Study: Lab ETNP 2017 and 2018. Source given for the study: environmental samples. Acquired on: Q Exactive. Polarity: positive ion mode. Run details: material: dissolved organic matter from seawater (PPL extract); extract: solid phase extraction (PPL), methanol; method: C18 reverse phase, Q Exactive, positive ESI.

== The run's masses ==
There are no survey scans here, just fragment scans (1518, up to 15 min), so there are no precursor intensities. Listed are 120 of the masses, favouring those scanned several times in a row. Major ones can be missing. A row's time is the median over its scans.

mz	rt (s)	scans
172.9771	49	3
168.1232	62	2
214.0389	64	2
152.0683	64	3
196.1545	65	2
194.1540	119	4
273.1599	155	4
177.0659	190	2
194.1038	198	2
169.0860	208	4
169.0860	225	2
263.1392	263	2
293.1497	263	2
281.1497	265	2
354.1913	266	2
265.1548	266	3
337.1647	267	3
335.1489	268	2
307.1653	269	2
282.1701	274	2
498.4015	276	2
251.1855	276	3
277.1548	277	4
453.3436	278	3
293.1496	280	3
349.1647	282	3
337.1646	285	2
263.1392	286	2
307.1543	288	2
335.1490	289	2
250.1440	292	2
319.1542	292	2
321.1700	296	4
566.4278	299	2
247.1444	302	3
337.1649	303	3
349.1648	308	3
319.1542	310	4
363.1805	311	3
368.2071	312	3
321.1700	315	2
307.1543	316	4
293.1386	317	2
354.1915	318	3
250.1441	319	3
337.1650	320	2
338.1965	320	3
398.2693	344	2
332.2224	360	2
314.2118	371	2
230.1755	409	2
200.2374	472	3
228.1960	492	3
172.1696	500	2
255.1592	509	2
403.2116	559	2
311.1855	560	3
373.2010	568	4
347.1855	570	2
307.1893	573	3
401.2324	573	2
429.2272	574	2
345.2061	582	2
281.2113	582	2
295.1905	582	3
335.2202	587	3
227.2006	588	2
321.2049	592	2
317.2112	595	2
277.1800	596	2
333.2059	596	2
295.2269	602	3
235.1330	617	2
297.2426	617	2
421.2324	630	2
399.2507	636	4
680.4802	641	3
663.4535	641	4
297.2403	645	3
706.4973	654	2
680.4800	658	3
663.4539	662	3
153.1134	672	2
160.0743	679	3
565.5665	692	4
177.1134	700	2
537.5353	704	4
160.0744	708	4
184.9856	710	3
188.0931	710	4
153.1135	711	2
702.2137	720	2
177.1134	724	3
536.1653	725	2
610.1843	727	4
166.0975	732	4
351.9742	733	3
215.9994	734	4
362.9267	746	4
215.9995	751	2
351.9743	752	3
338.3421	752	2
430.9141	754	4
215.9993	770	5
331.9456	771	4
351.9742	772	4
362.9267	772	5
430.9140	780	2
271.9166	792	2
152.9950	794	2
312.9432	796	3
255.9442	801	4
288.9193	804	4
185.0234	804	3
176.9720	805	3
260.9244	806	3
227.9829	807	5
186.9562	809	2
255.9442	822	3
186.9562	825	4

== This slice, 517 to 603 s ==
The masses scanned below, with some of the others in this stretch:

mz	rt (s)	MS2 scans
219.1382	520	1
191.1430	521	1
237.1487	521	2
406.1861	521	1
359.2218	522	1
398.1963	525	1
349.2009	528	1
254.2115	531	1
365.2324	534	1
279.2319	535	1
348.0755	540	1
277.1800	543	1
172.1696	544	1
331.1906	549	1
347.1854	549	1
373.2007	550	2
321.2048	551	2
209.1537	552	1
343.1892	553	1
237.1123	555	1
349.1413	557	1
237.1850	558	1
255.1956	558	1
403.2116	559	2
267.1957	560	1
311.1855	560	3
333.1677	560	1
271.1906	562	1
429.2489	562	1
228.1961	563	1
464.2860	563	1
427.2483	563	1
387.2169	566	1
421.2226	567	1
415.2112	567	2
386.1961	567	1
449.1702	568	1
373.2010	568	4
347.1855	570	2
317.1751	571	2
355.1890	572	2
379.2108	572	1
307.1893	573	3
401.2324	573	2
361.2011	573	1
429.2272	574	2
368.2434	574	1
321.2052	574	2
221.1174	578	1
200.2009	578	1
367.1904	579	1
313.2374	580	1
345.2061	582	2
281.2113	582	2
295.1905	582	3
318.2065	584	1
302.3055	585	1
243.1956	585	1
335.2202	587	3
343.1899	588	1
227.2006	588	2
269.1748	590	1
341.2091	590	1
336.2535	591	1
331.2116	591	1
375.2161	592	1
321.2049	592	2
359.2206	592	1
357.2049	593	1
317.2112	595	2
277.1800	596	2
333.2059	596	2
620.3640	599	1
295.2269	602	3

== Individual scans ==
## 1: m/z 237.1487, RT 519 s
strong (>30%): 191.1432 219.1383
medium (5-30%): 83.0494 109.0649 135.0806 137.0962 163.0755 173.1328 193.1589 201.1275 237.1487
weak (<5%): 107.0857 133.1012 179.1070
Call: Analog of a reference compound (CC(C(=O)O)=C1CCC2(C)CCC(O)C(C)C2C1=O); mass difference -30.0106, -CH2O. Ion C14H21O3+, neutral C14H20O3. The scaffold is a hypothesis.
Peak formulas, by exact mass: 237.1487 precursor; 219.1383 C14H19O2+ (H2O lost); 201.1275 C14H17O+ (2 H2O lost); 193.1589 C13H21O+ (CO2 lost); 191.1432 C13H19O+ (CH2O2 lost); 173.1328 C13H17+ (CH2O2 + H2O lost); 137.0962 C9H13O+; 133.1012 C10H13+; 109.0649 C7H9O+; 107.0857 C8H11+; 83.0494 C5H7O+

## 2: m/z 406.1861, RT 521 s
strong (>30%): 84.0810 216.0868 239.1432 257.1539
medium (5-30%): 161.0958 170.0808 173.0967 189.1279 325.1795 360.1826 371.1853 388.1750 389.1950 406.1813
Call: C21H28NO7+; most likely C21H27NO7 as [M+H]+. No structure assigned.
Peak formulas, by exact mass: 388.1750 C21H26NO6+ (H2O lost); 257.1539 C17H21O2+; 239.1432 C17H19O+; 216.0868 C9H14NO5+; 189.1279 C13H17O+; 173.0967 C12H13O+; 170.0808 C8H12NO3+; 161.0958 C11H13O+; 84.0810 C5H10N+

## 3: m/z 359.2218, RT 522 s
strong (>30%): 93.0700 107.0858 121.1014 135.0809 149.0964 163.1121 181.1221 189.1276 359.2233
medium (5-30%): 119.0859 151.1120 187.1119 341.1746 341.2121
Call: The ion is C22H31O4+.
Peak formulas, by exact mass: 359.2233 precursor; 341.2121 C22H29O3+ (H2O lost); 189.1276 C13H17O+; 187.1119 C13H15O+; 181.1221 C11H17O2+; 163.1121 C11H15O+; 151.1120 C10H15O+; 149.0964 C10H13O+; 135.0809 C9H11O+; 121.1014 C9H13+; 119.0859 C9H11+; 107.0858 C8H11+; 93.0700 C7H9+

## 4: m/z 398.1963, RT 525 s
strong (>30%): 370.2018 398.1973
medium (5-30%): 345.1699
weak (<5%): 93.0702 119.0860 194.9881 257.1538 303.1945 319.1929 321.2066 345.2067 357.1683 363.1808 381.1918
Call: Best ion formula, uncertain: C23H28NO5+.
Candidates for C23H27NO5 [M+H]+, with the chance of each: COC(=O)C1=C(CCO)C2=C3C1=C([O-])C1CC4=[N+](CC1C)CC(CCC2=O)C34C, p=0.36; none of these, p=0.64
Peak formulas, by exact mass: 398.1973 precursor; 370.2018 C22H28NO4+ (CO lost); 345.1699 C20H25O5+ (C3H3N lost)

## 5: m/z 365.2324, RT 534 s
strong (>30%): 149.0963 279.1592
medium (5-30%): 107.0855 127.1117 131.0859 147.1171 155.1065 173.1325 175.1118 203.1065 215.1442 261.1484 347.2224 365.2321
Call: The ion is C21H33O5+.
Peak formulas, by exact mass: 365.2321 precursor; 347.2224 C21H31O4+ (H2O lost); 279.1592 C16H23O4+ (C5H10O lost); 261.1484 C16H21O3+; 215.1442 C15H19O+; 203.1065 C13H15O2+; 175.1118 C12H15O+; 173.1325 C13H17+; 155.1065 C9H15O2+; 149.0963 C10H13O+; 147.1171 C11H15+; 131.0859 C10H11+; 127.1117 C8H15O+; 107.0855 C8H11+

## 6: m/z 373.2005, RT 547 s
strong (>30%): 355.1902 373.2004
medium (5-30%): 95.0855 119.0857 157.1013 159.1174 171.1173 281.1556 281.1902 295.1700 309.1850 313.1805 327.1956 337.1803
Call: The ion is C22H29O5+.
Peak formulas, by exact mass: 373.2004 precursor; 355.1902 C22H27O4+ (H2O lost); 337.1803 C22H25O3+ (2 H2O lost); 327.1956 C21H27O3+ (CH2O2 lost); 313.1805 C20H25O3+ (C2H4O2 lost); 309.1850 C21H25O2+ (CH2O2 + H2O lost); 295.1700 C20H23O2+ (C2H6O3 lost); 281.1902 C20H25O+ (C2H4O4 lost); 171.1173 C13H15+; 159.1174 C12H15+; 157.1013 C12H13+; 119.0857 C9H11+; 95.0855 C7H11+

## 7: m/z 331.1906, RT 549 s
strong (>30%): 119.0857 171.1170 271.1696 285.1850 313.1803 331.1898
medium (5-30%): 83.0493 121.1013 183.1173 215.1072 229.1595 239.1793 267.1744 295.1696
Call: The ion is C20H27O4+.
Peak formulas, by exact mass: 331.1898 precursor; 313.1803 C20H25O3+ (H2O lost); 295.1696 C20H23O2+ (2 H2O lost); 285.1850 C19H25O2+ (CH2O2 lost); 271.1696 C18H23O2+ (C2H4O2 lost); 267.1744 C19H23O+ (CH2O2 + H2O lost); 239.1793 C18H23+ (C2H4O4 lost); 229.1595 C16H21O+; 215.1072 C14H15O2+; 183.1173 C14H15+; 171.1170 C13H15+; 121.1013 C9H13+; 119.0857 C9H11+; 83.0493 C5H7O+

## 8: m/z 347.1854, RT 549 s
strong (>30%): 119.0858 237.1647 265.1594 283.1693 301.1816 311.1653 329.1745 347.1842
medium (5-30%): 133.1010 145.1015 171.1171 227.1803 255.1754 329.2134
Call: The ion is C20H27O5+.
Peak formulas, by exact mass: 347.1842 precursor; 329.1745 C20H25O4+ (H2O lost); 311.1653 C20H23O3+ (2 H2O lost); 283.1693 C19H23O2+ (CH2O2 + H2O lost); 265.1594 C19H21O+; 255.1754 C18H23O+ (C2H4O4 lost); 237.1647 C18H21+; 227.1803 C17H23+; 171.1171 C13H15+; 145.1015 C11H13+; 133.1010 C10H13+; 119.0858 C9H11+

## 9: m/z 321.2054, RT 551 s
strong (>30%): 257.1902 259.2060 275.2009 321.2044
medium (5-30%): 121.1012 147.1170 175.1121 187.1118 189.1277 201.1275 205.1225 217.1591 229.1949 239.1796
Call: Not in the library, but it fragments like 11a-Hydroxy-4,4,9-trimethyl-9-vinyl-1,2,3,4,9,10,11,11a-octahydrodibenzo[c,e]oxepine-5,7-dione (C=CC1(C)C=C2C(=O)OC(=O)C3=C(CCCC3(C)C)C2(O)CC1) offset by +4.0313 = +H4. Likely C19H28O4, observed as [M+H]+. The scaffold is a hypothesis.
Peak formulas, by exact mass: 321.2044 precursor; 275.2009 C18H27O2+ (CH2O2 lost); 259.2060 C18H27O+ (CH2O3 lost); 257.1902 C18H25O+ (CH2O2 + H2O lost); 239.1796 C18H23+; 229.1949 C17H25+ (C2H4O4 lost); 217.1591 C15H21O+; 205.1225 C13H17O2+; 201.1275 C14H17O+; 189.1277 C13H17O+; 175.1121 C12H15O+; 147.1170 C11H15+

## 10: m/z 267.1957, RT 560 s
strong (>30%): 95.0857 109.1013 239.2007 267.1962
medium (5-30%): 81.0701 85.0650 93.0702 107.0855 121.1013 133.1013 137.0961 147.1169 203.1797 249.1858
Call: The ion is C16H27O3+.
Peak formulas, by exact mass: 267.1962 precursor; 249.1858 C16H25O2+ (H2O lost); 239.2007 C15H27O2+ (CO lost); 203.1797 C15H23+ (CH2O2 + H2O lost); 147.1169 C11H15+; 137.0961 C9H13O+; 133.1013 C10H13+; 121.1013 C9H13+; 109.1013 C8H13+; 107.0855 C8H11+; 95.0857 C7H11+; 93.0702 C7H9+; 85.0650 C5H9O+; 81.0701 C6H9+

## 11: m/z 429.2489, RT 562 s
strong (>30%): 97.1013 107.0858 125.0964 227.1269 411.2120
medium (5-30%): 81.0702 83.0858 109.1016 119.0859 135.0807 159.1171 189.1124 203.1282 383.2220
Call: Best ion formula, uncertain: C22H37O8+.
Peak formulas, by exact mass: 203.1282 C10H19O4+; 189.1124 C9H17O4+; 159.1171 C12H15+; 135.0807 C9H11O+; 125.0964 C8H13O+; 119.0859 C9H11+; 109.1016 C8H13+; 107.0858 C8H11+; 97.1013 C7H13+; 83.0858 C6H11+; 81.0702 C6H9+

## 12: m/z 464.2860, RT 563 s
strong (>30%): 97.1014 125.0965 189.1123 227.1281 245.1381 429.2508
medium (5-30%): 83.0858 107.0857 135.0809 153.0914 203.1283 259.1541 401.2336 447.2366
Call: C22H42NO9+; most likely C22H38O9 as [M+NH4]+. No structure assigned.
Candidates for C22H38O9 [M+NH4]+, with the chance of each: COC(=O)CCCCCCCC(=O)OCC(O)COC(=O)CCCCCCCC(=O)O (in silico), p=0.05; COC(=O)CCCCCCCC(=O)OC(CO)COC(=O)CCCCCCCC(=O)O (in silico), p=0.04; COC(=O)CCCCCCCC(=O)OCC(CO)OC(=O)CCCCCCCC(=O)O (in silico), p=0.04; none of these, p=0.87
Peak formulas, by exact mass: 259.1541 C13H23O5+; 245.1381 C12H21O5+; 227.1281 C12H19O4+; 203.1283 C10H19O4+; 189.1123 C9H17O4+; 153.0914 C9H13O2+; 135.0809 C9H11O+; 125.0965 C8H13O+; 107.0857 C8H11+; 97.1014 C7H13+; 83.0858 C6H11+

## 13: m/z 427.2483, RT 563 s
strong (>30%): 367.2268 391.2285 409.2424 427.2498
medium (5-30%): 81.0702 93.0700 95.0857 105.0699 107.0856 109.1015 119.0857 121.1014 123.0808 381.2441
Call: The ion is C26H35O5+.
Peak formulas, by exact mass: 427.2498 precursor; 391.2285 C26H31O3+ (2 H2O lost); 381.2441 C25H33O3+ (CH2O2 lost); 367.2268 C24H31O3+ (C2H4O2 lost); 123.0808 C8H11O+; 121.1014 C9H13+; 119.0857 C9H11+; 109.1015 C8H13+; 107.0856 C8H11+; 105.0699 C8H9+; 95.0857 C7H11+; 93.0700 C7H9+; 81.0702 C6H9+

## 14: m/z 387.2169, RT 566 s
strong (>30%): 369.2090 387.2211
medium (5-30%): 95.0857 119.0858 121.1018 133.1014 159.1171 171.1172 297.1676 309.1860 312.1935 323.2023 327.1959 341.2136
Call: Losses from the precursor: C2H4O2 to 327.1959. By mass alone: 171.1172 C13H15+, 159.1171 C12H15+, 133.1014 C10H13+, 121.1018 C9H13+, 119.0858 C9H11+, 95.0857 C7H11+.

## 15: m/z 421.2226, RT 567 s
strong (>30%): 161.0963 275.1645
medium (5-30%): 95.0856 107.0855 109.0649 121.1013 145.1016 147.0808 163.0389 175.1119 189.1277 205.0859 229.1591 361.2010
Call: The ion is C23H33O7+.
Peak formulas, by exact mass: 361.2010 C21H29O5+ (C2H4O2 lost); 275.1645 C17H23O3+; 229.1591 C16H21O+; 205.0859 C12H13O3+; 189.1277 C13H17O+; 175.1119 C12H15O+; 163.0389 C9H7O3+; 161.0963 C11H13O+; 147.0808 C10H11O+; 145.1016 C11H13+; 121.1013 C9H13+; 109.0649 C7H9O+; 107.0855 C8H11+; 95.0856 C7H11+

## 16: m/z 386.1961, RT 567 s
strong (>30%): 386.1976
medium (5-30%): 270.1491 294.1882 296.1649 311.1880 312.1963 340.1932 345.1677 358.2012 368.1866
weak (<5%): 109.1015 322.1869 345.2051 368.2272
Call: The ion is C22H28NO5+.
Peak formulas, by exact mass: 386.1976 precursor; 368.1866 C22H26NO4+ (H2O lost); 358.2012 C21H28NO4+ (CO lost); 312.1963 C20H26NO2+ (C2H2O3 lost); 311.1880 C20H25NO2+•; 296.1649 C19H22NO2+ (C3H6O3 lost); 270.1491 C17H20NO2+; 109.1015 C8H13+

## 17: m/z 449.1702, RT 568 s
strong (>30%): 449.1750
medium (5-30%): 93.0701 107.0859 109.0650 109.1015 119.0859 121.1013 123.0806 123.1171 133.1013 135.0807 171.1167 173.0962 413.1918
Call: By mass alone: 171.1167 C13H15+, 135.0807 C9H11O+, 133.1013 C10H13+, 123.1171 C9H15+, 123.0806 C8H11O+, 121.1013 C9H13+, 119.0859 C9H11+, 109.1015 C8H13+, 109.0650 C7H9O+, 107.0859 C8H11+, 93.0701 C7H9+.

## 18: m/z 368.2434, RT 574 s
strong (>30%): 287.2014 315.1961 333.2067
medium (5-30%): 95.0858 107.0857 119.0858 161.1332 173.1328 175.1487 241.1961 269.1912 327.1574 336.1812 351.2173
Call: C20H34NO5+; most likely C20H30O5 as [M+NH4]+. No structure assigned.
Peak formulas, by exact mass: 351.2173 C20H31O5+ (NH3 lost); 333.2067 C20H29O4+ (H2O + NH3 lost); 315.1961 C20H27O3+ (2 H2O + NH3 lost); 287.2014 C19H27O2+; 269.1912 C19H25O+; 241.1961 C18H25+; 175.1487 C13H19+; 173.1328 C13H17+; 161.1332 C12H17+; 119.0858 C9H11+; 107.0857 C8H11+; 95.0858 C7H11+

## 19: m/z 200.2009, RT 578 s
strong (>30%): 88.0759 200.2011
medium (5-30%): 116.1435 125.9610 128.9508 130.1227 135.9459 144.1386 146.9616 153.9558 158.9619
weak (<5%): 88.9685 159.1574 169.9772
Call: C12H26NO+; most likely C12H25NO as [M+H]+. No structure assigned.

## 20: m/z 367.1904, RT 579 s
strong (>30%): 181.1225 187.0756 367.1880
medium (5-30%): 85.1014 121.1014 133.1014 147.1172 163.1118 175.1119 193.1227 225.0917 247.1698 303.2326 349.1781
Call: The ion is C23H27O4+.
Peak formulas, by exact mass: 367.1880 precursor; 247.1698 C16H23O2+; 225.0917 C15H13O2+; 193.1227 C12H17O2+; 187.0756 C12H11O2+; 181.1225 C11H17O2+; 175.1119 C12H15O+; 163.1118 C11H15O+; 147.1172 C11H15+; 133.1014 C10H13+; 121.1014 C9H13+; 85.1014 C6H13+

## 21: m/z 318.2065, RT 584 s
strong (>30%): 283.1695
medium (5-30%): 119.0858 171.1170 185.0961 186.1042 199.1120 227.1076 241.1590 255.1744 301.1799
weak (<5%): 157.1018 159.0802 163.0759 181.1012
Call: The ion is C19H28NO3+.
Peak formulas, by exact mass: 301.1799 C19H25O3+ (NH3 lost); 283.1695 C19H23O2+ (H2O + NH3 lost); 255.1744 C18H23O+ (CH5NO2 lost); 241.1590 C17H21O+ (C2H7NO2 lost); 199.1120 C14H15O+; 185.0961 C13H13O+; 171.1170 C13H15+; 163.0759 C10H11O2+; 157.1018 C12H13+; 119.0858 C9H11+

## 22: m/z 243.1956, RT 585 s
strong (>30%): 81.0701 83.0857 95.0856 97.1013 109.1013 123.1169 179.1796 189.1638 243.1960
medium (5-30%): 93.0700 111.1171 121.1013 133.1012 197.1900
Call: Level 3: related to the [M+H-H2O]+ ion of Brassylic acid, O=C(O)CCCCCCCCCCCC(=O)O, with +CH4 (+16.0313 Da). That gives C14H27O3+. The scaffold is a hypothesis.
Peak formulas, by exact mass: 243.1960 precursor; 197.1900 C13H25O+ (CH2O2 lost); 189.1638 C14H21+ (3 H2O lost); 179.1796 C13H23+ (CH2O2 + H2O lost); 133.1012 C10H13+; 123.1169 C9H15+; 121.1013 C9H13+; 111.1171 C8H15+; 109.1013 C8H13+; 97.1013 C7H13+; 95.0856 C7H11+; 93.0700 C7H9+; 83.0857 C6H11+; 81.0701 C6H9+

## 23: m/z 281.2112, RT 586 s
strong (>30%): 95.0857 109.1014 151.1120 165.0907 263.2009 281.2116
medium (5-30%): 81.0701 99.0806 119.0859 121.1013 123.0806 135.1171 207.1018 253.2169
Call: The ion is C17H29O3+.
Peak formulas, by exact mass: 281.2116 precursor; 263.2009 C17H27O2+ (H2O lost); 253.2169 C16H29O2+ (CO lost); 165.0907 C10H13O2+; 151.1120 C10H15O+; 135.1171 C10H15+; 123.0806 C8H11O+; 121.1013 C9H13+; 119.0859 C9H11+; 109.1014 C8H13+; 99.0806 C6H11O+; 95.0857 C7H11+; 81.0701 C6H9+

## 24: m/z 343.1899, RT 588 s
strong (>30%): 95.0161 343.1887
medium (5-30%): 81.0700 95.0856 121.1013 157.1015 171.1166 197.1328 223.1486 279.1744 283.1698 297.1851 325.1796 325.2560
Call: Losses from the precursor: H2O to 325.1796, CH2O2 to 297.1851, C2H4O2 to 283.1698, C6H10O4 to 197.1328. By mass alone: 171.1166 C13H15+, 157.1015 C12H13+, 121.1013 C9H13+, 95.0856 C7H11+, 81.0700 C6H9+.

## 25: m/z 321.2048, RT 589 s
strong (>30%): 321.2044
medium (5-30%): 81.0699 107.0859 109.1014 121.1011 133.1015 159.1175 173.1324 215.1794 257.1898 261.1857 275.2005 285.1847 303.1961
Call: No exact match. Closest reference: 12,15-dihydroxy-7-methyl-8-oxabicyclo[11.3.0]hexadeca-2,10-dien-9-one, CC1CCCC=CC2CC(O)CC2C(O)C=CC(=O)O1 ([M+H-H2O]+ 263.1642), shifted by +58.0419 (+C3H6O). That gives C19H29O4+. The scaffold is a hypothesis.
Peak formulas, by exact mass: 321.2044 precursor; 303.1961 C19H27O3+ (H2O lost); 285.1847 C19H25O2+ (2 H2O lost); 275.2005 C18H27O2+ (CH2O2 lost); 261.1857 C17H25O2+ (C2H4O2 lost); 257.1898 C18H25O+ (CH2O2 + H2O lost); 173.1324 C13H17+; 159.1175 C12H15+; 133.1015 C10H13+; 121.1011 C9H13+; 109.1014 C8H13+; 107.0859 C8H11+; 81.0699 C6H9+

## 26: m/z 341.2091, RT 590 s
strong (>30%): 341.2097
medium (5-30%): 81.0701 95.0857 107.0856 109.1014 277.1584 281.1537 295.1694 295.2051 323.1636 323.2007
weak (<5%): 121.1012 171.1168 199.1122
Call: The ion is C20H30NaO3+. This ion alone may not settle the call.
Peak formulas, by exact mass: 341.2097 precursor; 199.1122 C14H15O+; 171.1168 C13H15+; 121.1012 C9H13+; 109.1014 C8H13+; 107.0856 C8H11+; 95.0857 C7H11+; 81.0701 C6H9+

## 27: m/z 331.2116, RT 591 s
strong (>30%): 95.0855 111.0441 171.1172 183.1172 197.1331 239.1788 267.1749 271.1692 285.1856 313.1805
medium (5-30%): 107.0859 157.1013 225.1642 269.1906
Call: C17H31O6+; most likely C17H30O6 as [M+H]+. No structure assigned. Class: Fatty Acyls. This scan alone may not settle the call.
Peak formulas, by exact mass: 197.1331 C15H17+; 183.1172 C14H15+; 171.1172 C13H15+; 157.1013 C12H13+; 111.0441 C6H7O2+; 107.0859 C8H11+; 95.0855 C7H11+

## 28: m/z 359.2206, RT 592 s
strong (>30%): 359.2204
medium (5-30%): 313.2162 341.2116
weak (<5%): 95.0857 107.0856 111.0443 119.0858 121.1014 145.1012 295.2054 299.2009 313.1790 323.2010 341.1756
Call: Best ion formula, uncertain: C22H31O4+.
Peak formulas, by exact mass: 359.2204 precursor; 341.2116 C22H29O3+ (H2O lost); 323.2010 C22H27O2+ (2 H2O lost); 313.2162 C21H29O2+ (CH2O2 lost); 313.1790 C20H25O3+ (C2H6O lost); 299.2009 C20H27O2+ (C2H4O2 lost); 295.2054 C21H27O+ (CH2O2 + H2O lost); 145.1012 C11H13+; 121.1014 C9H13+; 119.0858 C9H11+; 111.0443 C6H7O2+; 107.0856 C8H11+; 95.0857 C7H11+

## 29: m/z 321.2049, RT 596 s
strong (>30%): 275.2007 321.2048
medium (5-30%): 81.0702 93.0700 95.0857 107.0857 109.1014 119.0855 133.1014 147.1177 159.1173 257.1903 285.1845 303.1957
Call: The ion is C19H29O4+.
Peak formulas, by exact mass: 321.2048 precursor; 303.1957 C19H27O3+ (H2O lost); 285.1845 C19H25O2+ (2 H2O lost); 275.2007 C18H27O2+ (CH2O2 lost); 257.1903 C18H25O+ (CH2O2 + H2O lost); 159.1173 C12H15+; 147.1177 C11H15+; 133.1014 C10H13+; 119.0855 C9H11+; 109.1014 C8H13+; 107.0857 C8H11+; 95.0857 C7H11+; 93.0700 C7H9+; 81.0702 C6H9+

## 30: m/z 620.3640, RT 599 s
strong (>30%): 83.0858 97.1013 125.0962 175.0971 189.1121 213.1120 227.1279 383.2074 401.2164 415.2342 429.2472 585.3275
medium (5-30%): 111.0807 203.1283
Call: C30H54NO12+; most likely C30H50O12 as [M+NH4]+. No structure assigned.
Peak formulas, by exact mass: 585.3275 C30H49O11+ (H2O + NH3 lost); 429.2472 C22H37O8+; 415.2342 C21H35O8+; 401.2164 C20H33O8+; 383.2074 C20H31O7+; 227.1279 C12H19O4+; 213.1120 C11H17O4+; 203.1283 C10H19O4+; 189.1121 C9H17O4+; 175.0971 C8H15O4+; 125.0962 C8H13O+; 111.0807 C7H11O+; 97.1013 C7H13+; 83.0858 C6H11+

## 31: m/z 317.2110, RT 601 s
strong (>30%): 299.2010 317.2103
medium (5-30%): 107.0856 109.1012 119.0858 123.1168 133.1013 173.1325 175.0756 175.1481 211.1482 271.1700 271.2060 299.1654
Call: C20H29O3+; most likely C20H28O3 as [M+H]+. No structure assigned.
Candidates for C20H28O3 [M+H]+, with the chance of each: hydroxyretinoate, CC(C=CC1=C(C)C(O)CCC1(C)C)=CC=CC(C)=CC(=O)O, p=0.49; CC1=CCCC2(C)OC2CCC(C)=CC2OC(=O)C(C)=C2CC1, p=0.22; 18-hydroxyretinoate, CC(C=CC1=C(CO)CCCC1(C)C)=CC=CC(C)=CC(=O)O, p=0.05; none of these, p=0.24
Peak formulas, by exact mass: 317.2103 precursor; 299.2010 C20H27O2+ (H2O lost); 271.2060 C19H27O+ (CH2O2 lost); 271.1700 C18H23O2+ (C2H6O lost); 211.1482 C16H19+; 175.1481 C13H19+; 175.0756 C11H11O2+; 173.1325 C13H17+; 133.1013 C10H13+; 123.1168 C9H15+; 119.0858 C9H11+; 109.1012 C8H13+; 107.0856 C8H11+

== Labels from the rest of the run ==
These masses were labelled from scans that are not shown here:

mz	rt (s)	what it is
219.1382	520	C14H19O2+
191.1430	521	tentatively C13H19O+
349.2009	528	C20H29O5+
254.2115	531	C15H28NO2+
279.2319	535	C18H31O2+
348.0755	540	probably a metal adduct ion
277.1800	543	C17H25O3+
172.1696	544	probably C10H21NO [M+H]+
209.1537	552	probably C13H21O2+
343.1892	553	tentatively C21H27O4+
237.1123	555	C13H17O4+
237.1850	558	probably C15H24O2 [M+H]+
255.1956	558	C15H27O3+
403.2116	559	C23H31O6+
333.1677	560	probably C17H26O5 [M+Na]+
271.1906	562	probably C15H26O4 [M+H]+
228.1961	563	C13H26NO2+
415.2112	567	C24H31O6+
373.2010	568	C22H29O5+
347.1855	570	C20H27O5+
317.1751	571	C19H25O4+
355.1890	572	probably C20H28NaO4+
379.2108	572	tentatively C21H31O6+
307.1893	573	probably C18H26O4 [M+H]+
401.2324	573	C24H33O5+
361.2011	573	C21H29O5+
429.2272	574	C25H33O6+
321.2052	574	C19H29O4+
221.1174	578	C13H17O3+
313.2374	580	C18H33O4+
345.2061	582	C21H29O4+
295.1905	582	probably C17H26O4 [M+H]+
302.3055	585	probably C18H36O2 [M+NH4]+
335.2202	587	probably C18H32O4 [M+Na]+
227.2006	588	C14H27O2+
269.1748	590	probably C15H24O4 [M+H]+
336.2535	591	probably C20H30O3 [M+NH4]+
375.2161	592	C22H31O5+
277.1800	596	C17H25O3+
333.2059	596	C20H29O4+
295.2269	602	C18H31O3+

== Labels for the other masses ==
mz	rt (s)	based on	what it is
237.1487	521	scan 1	C14H21O3+
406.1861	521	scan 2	probably C21H27NO7 [M+H]+
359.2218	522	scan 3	C22H31O4+
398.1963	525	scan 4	tentatively C23H28NO5+
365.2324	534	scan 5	C21H33O5+
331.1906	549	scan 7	C20H27O4+
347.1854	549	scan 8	C20H27O5+
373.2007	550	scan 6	C22H29O5+
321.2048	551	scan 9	probably C19H28O4 [M+H]+
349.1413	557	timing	probably [M+K]+ of the molecule that gives 333.1677 (C17H26O5)
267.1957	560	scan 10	C16H27O3+
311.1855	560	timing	probably [M+H]+ of the molecule that gives 333.1677 (C17H26O5)
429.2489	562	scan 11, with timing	probably [M+H-H2O]+ of the molecule that gives 464.2860 (C22H38O9)
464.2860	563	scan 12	probably C22H38O9 [M+NH4]+
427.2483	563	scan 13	C26H35O5+
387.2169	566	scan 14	unassigned
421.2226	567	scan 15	C23H33O7+
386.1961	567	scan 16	C22H28NO5+
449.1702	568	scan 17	unassigned
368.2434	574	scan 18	probably C20H30O5 [M+NH4]+
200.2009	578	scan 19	probably C12H25NO [M+H]+
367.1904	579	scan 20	C23H27O4+
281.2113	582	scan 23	C17H29O3+
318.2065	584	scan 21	C19H28NO3+
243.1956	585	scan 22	C14H27O3+
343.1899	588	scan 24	unassigned
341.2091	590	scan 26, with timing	probably [M+Na]+ of the molecule that gives 336.2535 (C20H30O3)
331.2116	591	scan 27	probably C17H30O6 [M+H]+
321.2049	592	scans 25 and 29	C19H29O4+
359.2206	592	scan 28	tentatively C22H31O4+
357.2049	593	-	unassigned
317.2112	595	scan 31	probably C20H28O3 [M+H]+
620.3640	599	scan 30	probably C30H50O12 [M+NH4]+

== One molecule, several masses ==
- At 560 s, 3 masses probably come from one molecule, C17H26O5: 333.1677 [M+Na]+, 311.1855 [M+H]+ and 349.1413 [M+K]+.
- At 563 s, 2 masses probably come from one molecule, C22H38O9: 464.2860 [M+NH4]+ and 429.2489 [M+H-H2O]+.
- At 591 s, 2 masses probably come from one molecule, C20H30O3: 336.2535 [M+NH4]+ and 341.2091 [M+Na]+.